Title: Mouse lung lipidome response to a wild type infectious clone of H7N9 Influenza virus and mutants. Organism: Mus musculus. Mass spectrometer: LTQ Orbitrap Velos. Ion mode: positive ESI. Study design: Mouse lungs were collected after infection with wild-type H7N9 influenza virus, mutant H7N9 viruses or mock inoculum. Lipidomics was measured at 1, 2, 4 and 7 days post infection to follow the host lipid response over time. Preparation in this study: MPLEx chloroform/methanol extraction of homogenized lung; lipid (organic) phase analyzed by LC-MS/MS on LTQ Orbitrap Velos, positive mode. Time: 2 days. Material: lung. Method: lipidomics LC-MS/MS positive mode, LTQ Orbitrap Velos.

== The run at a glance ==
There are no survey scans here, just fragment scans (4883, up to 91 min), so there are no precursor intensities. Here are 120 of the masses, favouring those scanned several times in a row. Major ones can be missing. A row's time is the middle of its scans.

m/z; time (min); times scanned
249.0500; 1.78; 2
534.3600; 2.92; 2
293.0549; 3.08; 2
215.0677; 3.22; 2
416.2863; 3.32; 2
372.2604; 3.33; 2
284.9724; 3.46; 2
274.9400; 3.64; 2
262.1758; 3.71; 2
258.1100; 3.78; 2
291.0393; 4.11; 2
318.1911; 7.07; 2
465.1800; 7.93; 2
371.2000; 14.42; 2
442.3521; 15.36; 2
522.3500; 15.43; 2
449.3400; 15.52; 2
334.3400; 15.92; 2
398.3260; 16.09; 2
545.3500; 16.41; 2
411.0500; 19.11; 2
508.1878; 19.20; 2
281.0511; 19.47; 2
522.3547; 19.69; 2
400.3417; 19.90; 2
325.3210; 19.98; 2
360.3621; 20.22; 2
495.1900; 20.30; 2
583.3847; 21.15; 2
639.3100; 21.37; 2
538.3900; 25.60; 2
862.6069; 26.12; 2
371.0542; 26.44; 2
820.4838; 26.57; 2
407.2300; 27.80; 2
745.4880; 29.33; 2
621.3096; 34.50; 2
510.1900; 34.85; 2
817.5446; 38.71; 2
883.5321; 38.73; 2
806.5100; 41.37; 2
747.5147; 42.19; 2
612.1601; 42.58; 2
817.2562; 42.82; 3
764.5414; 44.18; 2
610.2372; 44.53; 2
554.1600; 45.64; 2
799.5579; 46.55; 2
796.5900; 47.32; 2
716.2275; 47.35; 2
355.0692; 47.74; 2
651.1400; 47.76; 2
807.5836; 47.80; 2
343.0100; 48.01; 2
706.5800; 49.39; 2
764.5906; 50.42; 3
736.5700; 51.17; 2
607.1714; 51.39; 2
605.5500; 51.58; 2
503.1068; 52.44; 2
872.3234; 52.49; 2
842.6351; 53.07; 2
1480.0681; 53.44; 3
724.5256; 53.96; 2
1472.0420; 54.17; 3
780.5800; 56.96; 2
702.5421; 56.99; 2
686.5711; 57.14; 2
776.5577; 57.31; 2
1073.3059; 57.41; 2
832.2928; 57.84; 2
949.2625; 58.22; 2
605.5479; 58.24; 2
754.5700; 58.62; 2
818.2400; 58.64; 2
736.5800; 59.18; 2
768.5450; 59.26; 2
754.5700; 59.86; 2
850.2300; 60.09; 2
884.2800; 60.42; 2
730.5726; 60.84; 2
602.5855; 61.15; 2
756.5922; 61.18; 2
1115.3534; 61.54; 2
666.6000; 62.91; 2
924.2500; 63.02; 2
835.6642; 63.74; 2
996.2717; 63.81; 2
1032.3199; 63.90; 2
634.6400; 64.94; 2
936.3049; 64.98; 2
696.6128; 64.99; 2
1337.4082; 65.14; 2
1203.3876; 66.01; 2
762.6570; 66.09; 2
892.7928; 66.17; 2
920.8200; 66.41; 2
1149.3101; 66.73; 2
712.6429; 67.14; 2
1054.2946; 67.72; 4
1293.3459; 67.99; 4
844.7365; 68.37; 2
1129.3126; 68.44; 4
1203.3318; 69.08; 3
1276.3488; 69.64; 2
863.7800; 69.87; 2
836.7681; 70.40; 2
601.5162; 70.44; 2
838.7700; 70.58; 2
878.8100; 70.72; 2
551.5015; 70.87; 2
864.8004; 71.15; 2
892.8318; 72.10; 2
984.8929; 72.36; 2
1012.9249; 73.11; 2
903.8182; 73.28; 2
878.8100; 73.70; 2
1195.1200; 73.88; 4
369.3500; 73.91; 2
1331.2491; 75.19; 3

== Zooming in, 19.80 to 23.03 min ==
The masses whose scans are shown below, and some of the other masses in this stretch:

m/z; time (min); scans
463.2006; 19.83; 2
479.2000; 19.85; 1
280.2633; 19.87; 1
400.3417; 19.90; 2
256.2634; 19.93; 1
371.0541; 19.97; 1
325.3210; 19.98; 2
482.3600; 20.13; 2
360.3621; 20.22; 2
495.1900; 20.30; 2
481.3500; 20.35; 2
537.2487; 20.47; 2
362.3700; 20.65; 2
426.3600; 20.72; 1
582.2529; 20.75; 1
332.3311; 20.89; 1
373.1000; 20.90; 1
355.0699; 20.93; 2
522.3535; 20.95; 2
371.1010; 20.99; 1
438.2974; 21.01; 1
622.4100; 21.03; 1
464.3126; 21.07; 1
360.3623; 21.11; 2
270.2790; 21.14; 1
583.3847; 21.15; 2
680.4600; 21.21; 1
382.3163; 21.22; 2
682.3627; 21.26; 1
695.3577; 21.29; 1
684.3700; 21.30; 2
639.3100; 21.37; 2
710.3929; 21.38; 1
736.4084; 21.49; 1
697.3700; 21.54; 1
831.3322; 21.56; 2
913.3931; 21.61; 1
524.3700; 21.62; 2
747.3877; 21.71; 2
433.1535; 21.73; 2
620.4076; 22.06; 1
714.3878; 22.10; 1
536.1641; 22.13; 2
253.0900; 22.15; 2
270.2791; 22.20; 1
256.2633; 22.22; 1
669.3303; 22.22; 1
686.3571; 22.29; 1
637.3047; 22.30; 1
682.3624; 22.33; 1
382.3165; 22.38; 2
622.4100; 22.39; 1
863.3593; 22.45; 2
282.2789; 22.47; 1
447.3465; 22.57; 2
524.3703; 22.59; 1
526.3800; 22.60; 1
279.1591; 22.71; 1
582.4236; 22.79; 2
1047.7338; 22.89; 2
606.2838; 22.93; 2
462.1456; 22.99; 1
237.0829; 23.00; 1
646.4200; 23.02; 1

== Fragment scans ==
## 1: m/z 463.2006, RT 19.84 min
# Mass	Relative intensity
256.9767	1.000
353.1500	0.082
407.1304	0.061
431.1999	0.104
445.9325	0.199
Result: No confident match or formula.

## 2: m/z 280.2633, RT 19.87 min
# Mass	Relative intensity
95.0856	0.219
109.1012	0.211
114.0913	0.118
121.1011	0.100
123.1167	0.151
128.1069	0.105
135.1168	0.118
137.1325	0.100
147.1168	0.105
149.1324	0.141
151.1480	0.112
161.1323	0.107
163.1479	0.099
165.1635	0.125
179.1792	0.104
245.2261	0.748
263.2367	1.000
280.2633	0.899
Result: C18H34NO+; most likely C18H33NO as [M+H]+. No structure assigned. Class: Fatty Acyls.
Fragment ions: 95.0856 C7H11+; 109.1012 C8H13+; 114.0913 C6H12NO+; 121.1011 C9H13+; 123.1167 C9H15+; 128.1069 C7H14NO+; 135.1168 C10H15+; 137.1325 C10H17+; 147.1168 C11H15+; 149.1324 C11H17+; 151.1480 C11H19+; 163.1479 C12H19+; 165.1635 C12H21+; 179.1792 C13H23+; 245.2261 C18H29+ loss of H2O + NH3; 263.2367 C18H31O+ loss of NH3; 280.2633 C18H34NO+ precursor

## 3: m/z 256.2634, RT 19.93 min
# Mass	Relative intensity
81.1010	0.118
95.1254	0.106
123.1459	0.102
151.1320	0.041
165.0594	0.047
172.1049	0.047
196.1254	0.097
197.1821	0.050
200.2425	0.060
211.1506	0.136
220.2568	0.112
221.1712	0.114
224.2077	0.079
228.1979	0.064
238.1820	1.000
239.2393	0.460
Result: Best ion formula, uncertain: C16H34NO+. Much of the strong signal is not assigned to this ion.

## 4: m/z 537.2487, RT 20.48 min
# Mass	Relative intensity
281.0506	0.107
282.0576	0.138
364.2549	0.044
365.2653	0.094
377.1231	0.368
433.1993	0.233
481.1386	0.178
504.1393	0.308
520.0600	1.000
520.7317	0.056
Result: Likely siloxane background ion. This scan alone may not settle the call.

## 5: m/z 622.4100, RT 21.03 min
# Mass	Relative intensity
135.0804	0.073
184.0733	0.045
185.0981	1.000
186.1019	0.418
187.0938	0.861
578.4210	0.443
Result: Mass differences fit CO2 to 578.4210. By mass alone: 135.0804 C9H11O+.

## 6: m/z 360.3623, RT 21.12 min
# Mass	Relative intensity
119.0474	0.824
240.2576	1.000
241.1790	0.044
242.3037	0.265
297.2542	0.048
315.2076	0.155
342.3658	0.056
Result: The ion is C25H46N+. This scan alone may not settle the call. Much of the strong signal is not assigned to this ion.

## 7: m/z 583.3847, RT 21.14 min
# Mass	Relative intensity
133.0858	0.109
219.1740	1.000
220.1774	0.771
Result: Best ion formula, uncertain: C33H51N4O5+. Another ion of the same compound would help confirm this.
Fragment ions: 219.1740 C15H23O+

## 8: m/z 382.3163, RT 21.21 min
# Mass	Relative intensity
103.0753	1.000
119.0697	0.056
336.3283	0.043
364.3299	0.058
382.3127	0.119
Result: By mass alone: 119.0697 C5H11O3+, 103.0753 C5H11O2+.

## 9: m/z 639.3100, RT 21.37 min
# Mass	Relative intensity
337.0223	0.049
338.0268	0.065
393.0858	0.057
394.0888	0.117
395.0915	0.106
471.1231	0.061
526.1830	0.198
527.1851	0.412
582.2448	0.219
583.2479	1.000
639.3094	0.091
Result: Mass differences fit C4H8 to 583.2479.

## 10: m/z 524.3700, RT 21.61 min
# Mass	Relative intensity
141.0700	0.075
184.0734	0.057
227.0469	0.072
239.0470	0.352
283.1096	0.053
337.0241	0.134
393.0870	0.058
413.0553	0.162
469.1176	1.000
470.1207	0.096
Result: The ion is C26H55NO7P+. Much of the strong signal is not assigned to this ion.

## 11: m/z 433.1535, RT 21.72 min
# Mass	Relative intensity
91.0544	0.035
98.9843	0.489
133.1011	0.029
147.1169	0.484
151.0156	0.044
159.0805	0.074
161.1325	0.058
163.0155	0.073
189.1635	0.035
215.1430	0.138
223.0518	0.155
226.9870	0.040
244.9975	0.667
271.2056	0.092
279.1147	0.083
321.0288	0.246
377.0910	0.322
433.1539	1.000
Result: Mass differences fit C4H8 to 377.0910. By mass alone: 161.1325 C12H17+, 147.1169 C11H15+, 91.0544 C7H7+.

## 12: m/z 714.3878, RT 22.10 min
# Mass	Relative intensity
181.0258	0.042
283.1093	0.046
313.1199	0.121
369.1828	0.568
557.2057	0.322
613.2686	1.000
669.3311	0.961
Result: Mass differences fit C2H7N to 669.3311. Candidate ion formulas, none certain: C30H61NNaO16+, score 0.09.

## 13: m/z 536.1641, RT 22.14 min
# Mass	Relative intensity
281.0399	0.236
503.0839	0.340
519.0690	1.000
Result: Likely siloxane background ion. This scan alone may not settle the call.

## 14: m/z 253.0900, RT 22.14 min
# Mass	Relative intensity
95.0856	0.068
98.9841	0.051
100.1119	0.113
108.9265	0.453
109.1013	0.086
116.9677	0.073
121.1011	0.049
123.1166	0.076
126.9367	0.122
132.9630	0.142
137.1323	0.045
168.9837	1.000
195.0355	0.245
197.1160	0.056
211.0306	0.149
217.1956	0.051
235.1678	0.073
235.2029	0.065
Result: By mass alone: 123.1166 C9H15+, 109.1013 C8H13+, 95.0856 C7H11+.

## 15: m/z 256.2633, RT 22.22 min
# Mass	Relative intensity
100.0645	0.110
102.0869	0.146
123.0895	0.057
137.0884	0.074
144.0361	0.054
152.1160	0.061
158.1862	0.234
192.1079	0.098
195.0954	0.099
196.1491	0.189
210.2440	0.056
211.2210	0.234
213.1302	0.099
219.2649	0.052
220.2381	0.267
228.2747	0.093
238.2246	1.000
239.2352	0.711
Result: Best ion formula, uncertain: C16H34NO+. Much of the strong signal is not assigned to this ion.

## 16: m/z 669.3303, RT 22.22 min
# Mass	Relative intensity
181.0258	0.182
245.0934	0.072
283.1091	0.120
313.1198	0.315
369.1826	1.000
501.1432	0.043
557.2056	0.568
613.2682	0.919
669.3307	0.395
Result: Mass differences fit C4H8 to 613.2682. Candidate ion formulas, none certain: C41H46N2NaO5+, score 0.14.

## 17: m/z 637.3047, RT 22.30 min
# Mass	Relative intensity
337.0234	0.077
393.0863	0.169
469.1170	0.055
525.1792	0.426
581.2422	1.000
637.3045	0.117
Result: [M+H]+ of C33H50O8P2; best candidate, uncertain: CC(C)(C)c1ccc(OP2(=O)OCC3(CO2)COP(=O)(Oc2ccc(C(C)(C)C)cc2C(C)(C)C)OC3)c(C(C)(C)C)c1. This scan alone may not settle the call.
Structure candidates for C33H50O8P2 [M+H]+, most likely first: CC(C)(C)c1ccc(OP2(=O)OCC3(CO2)COP(=O)(Oc2ccc(C(C)(C)C)cc2C(C)(C)C)OC3)c(C(C)(C)C)c1 0.60; not listed 0.40
Fragment ions: 337.0234 C11H15O8P2+; 393.0863 C15H23O8P2+; 469.1170 C21H27O8P2+; 525.1792 C25H35O8P2+; 581.2422 C29H43O8P2+ loss of C4H8; 637.3045 C33H51O8P2+ precursor

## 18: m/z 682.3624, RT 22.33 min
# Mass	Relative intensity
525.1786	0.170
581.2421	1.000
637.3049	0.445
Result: Mass differences fit C2H7N to 637.3049. Candidate ion formulas, none certain: C44H48N3O4+, score 0.12.

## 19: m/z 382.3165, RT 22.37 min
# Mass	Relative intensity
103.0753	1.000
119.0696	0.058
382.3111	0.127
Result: By mass alone: 119.0696 C5H11O3+, 103.0753 C5H11O2+.

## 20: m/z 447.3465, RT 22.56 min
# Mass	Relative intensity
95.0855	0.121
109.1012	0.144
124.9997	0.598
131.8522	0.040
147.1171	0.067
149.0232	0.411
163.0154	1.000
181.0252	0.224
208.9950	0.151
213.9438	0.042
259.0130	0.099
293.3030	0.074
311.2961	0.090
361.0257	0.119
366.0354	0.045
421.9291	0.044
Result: Best ion formula, uncertain: C28H47O4+. This scan alone may not settle the call. Much of the strong signal is not assigned to this ion.

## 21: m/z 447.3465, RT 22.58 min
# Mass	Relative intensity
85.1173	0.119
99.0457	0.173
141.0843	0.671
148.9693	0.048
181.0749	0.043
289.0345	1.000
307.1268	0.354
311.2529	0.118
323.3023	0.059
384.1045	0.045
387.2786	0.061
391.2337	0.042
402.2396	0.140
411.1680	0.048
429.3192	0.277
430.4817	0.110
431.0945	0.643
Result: Best ion formula, uncertain: C28H47O4+. This scan alone may not settle the call. Much of the strong signal is not assigned to this ion.

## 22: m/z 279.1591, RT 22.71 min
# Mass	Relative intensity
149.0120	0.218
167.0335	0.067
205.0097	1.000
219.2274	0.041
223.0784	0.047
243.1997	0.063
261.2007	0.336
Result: Best ion formula, uncertain: C16H23O4+. This scan alone may not settle the call. Much of the strong signal is not assigned to this ion.

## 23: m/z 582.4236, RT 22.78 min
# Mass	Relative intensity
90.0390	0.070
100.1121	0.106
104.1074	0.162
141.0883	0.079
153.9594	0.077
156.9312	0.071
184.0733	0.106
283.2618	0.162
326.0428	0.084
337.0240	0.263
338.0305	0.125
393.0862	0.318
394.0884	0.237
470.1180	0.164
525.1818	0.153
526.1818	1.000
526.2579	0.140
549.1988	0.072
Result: By mass alone: 104.1074 C5H14NO+, 100.1121 C6H14N+. Possible markers: 104.1074 (choline).

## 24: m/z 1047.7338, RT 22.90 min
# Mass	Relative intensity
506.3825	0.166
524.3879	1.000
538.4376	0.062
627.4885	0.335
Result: The ion is C52H109N2O14P2+. This scan alone may not settle the call. Much of the strong signal is not assigned to this ion.

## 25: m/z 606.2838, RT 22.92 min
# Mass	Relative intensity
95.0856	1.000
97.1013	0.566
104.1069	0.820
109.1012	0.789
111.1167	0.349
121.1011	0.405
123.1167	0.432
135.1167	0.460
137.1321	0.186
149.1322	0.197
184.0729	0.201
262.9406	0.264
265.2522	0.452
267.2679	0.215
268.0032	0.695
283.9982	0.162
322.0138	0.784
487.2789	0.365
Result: By mass alone: 149.1322 C11H17+, 137.1321 C10H17+, 135.1167 C10H15+, 123.1167 C9H15+, 121.1011 C9H13+, 111.1167 C8H15+, 109.1012 C8H13+, 104.1069 C5H14NO+, 97.1013 C7H13+, 95.0856 C7H11+. Possible markers: 104.1069 (choline).

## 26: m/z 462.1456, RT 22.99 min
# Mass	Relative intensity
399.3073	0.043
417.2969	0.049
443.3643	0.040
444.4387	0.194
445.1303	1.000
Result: Likely siloxane background ion. This scan alone may not settle the call.

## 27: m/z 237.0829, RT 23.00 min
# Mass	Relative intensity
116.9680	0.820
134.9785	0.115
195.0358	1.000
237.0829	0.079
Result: Likely inorganic or metal-containing ion.

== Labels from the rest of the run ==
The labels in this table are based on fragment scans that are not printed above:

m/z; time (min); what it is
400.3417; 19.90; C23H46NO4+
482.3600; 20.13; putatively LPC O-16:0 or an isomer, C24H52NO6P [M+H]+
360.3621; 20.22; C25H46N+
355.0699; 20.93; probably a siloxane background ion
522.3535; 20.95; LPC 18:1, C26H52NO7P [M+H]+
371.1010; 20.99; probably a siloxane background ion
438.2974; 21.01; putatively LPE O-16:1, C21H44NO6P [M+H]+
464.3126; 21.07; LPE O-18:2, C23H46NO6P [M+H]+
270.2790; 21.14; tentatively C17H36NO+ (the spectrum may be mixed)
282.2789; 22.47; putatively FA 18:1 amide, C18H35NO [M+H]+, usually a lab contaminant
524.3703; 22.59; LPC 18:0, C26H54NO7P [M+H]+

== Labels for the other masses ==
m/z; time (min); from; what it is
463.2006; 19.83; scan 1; unknown
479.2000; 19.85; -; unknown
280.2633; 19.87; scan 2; probably C18H33NO [M+H]+
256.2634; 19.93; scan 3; tentatively C16H34NO+ (the spectrum may be mixed)
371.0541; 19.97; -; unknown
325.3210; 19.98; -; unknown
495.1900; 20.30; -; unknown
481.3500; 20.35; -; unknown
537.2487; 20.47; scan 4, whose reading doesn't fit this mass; unknown
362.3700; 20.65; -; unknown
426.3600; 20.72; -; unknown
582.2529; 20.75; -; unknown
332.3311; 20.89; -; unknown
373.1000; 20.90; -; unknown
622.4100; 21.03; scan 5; unknown
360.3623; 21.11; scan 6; probably C25H46N+ (the spectrum may be mixed)
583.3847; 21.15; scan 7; tentatively C33H51N4O5+
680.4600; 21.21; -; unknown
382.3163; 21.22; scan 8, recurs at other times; unknown (perhaps background, or a peak's tail)
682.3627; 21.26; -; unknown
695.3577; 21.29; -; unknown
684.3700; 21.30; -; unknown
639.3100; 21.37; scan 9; unknown
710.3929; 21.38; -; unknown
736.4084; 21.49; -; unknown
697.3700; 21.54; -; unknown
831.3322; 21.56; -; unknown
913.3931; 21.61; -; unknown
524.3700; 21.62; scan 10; probably C26H55NO7P+ (the spectrum may be mixed)
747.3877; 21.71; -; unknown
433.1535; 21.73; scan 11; unknown
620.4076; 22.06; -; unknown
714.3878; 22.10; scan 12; unknown
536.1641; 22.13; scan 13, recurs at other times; probably a siloxane background ion (perhaps background, or a peak's tail)
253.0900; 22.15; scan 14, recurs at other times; unknown (perhaps background, or a peak's tail)
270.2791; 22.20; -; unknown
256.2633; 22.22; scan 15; tentatively C16H34NO+ (the spectrum may be mixed)
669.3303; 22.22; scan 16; unknown
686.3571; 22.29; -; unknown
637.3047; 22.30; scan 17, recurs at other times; tentatively CC(C)(C)c1ccc(OP2(=O)OCC3(CO2)COP(=O)(Oc2ccc(C(C)(C)C)cc2C(C)(C)C)OC3)c(C(C)(C)C)c1, C33H50O8P2 [M+H]+, usually a lab contaminant (perhaps background, or a peak's tail)
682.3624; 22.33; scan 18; unknown
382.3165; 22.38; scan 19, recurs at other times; unknown (perhaps background, or a peak's tail)
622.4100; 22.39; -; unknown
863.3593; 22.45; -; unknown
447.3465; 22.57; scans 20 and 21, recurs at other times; tentatively C28H47O4+ (the spectrum may be mixed) (perhaps background, or a peak's tail)
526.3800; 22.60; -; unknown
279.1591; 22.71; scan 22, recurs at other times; tentatively C16H23O4+ (the spectrum may be mixed) (perhaps background, or a peak's tail)
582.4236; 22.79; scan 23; unknown
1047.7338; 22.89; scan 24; probably C52H109N2O14P2+ (the spectrum may be mixed)
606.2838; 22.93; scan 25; unknown
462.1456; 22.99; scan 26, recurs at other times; probably a siloxane background ion (perhaps background, or a peak's tail)
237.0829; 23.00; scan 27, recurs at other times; probably an inorganic or metal-containing ion (perhaps background, or a peak's tail)
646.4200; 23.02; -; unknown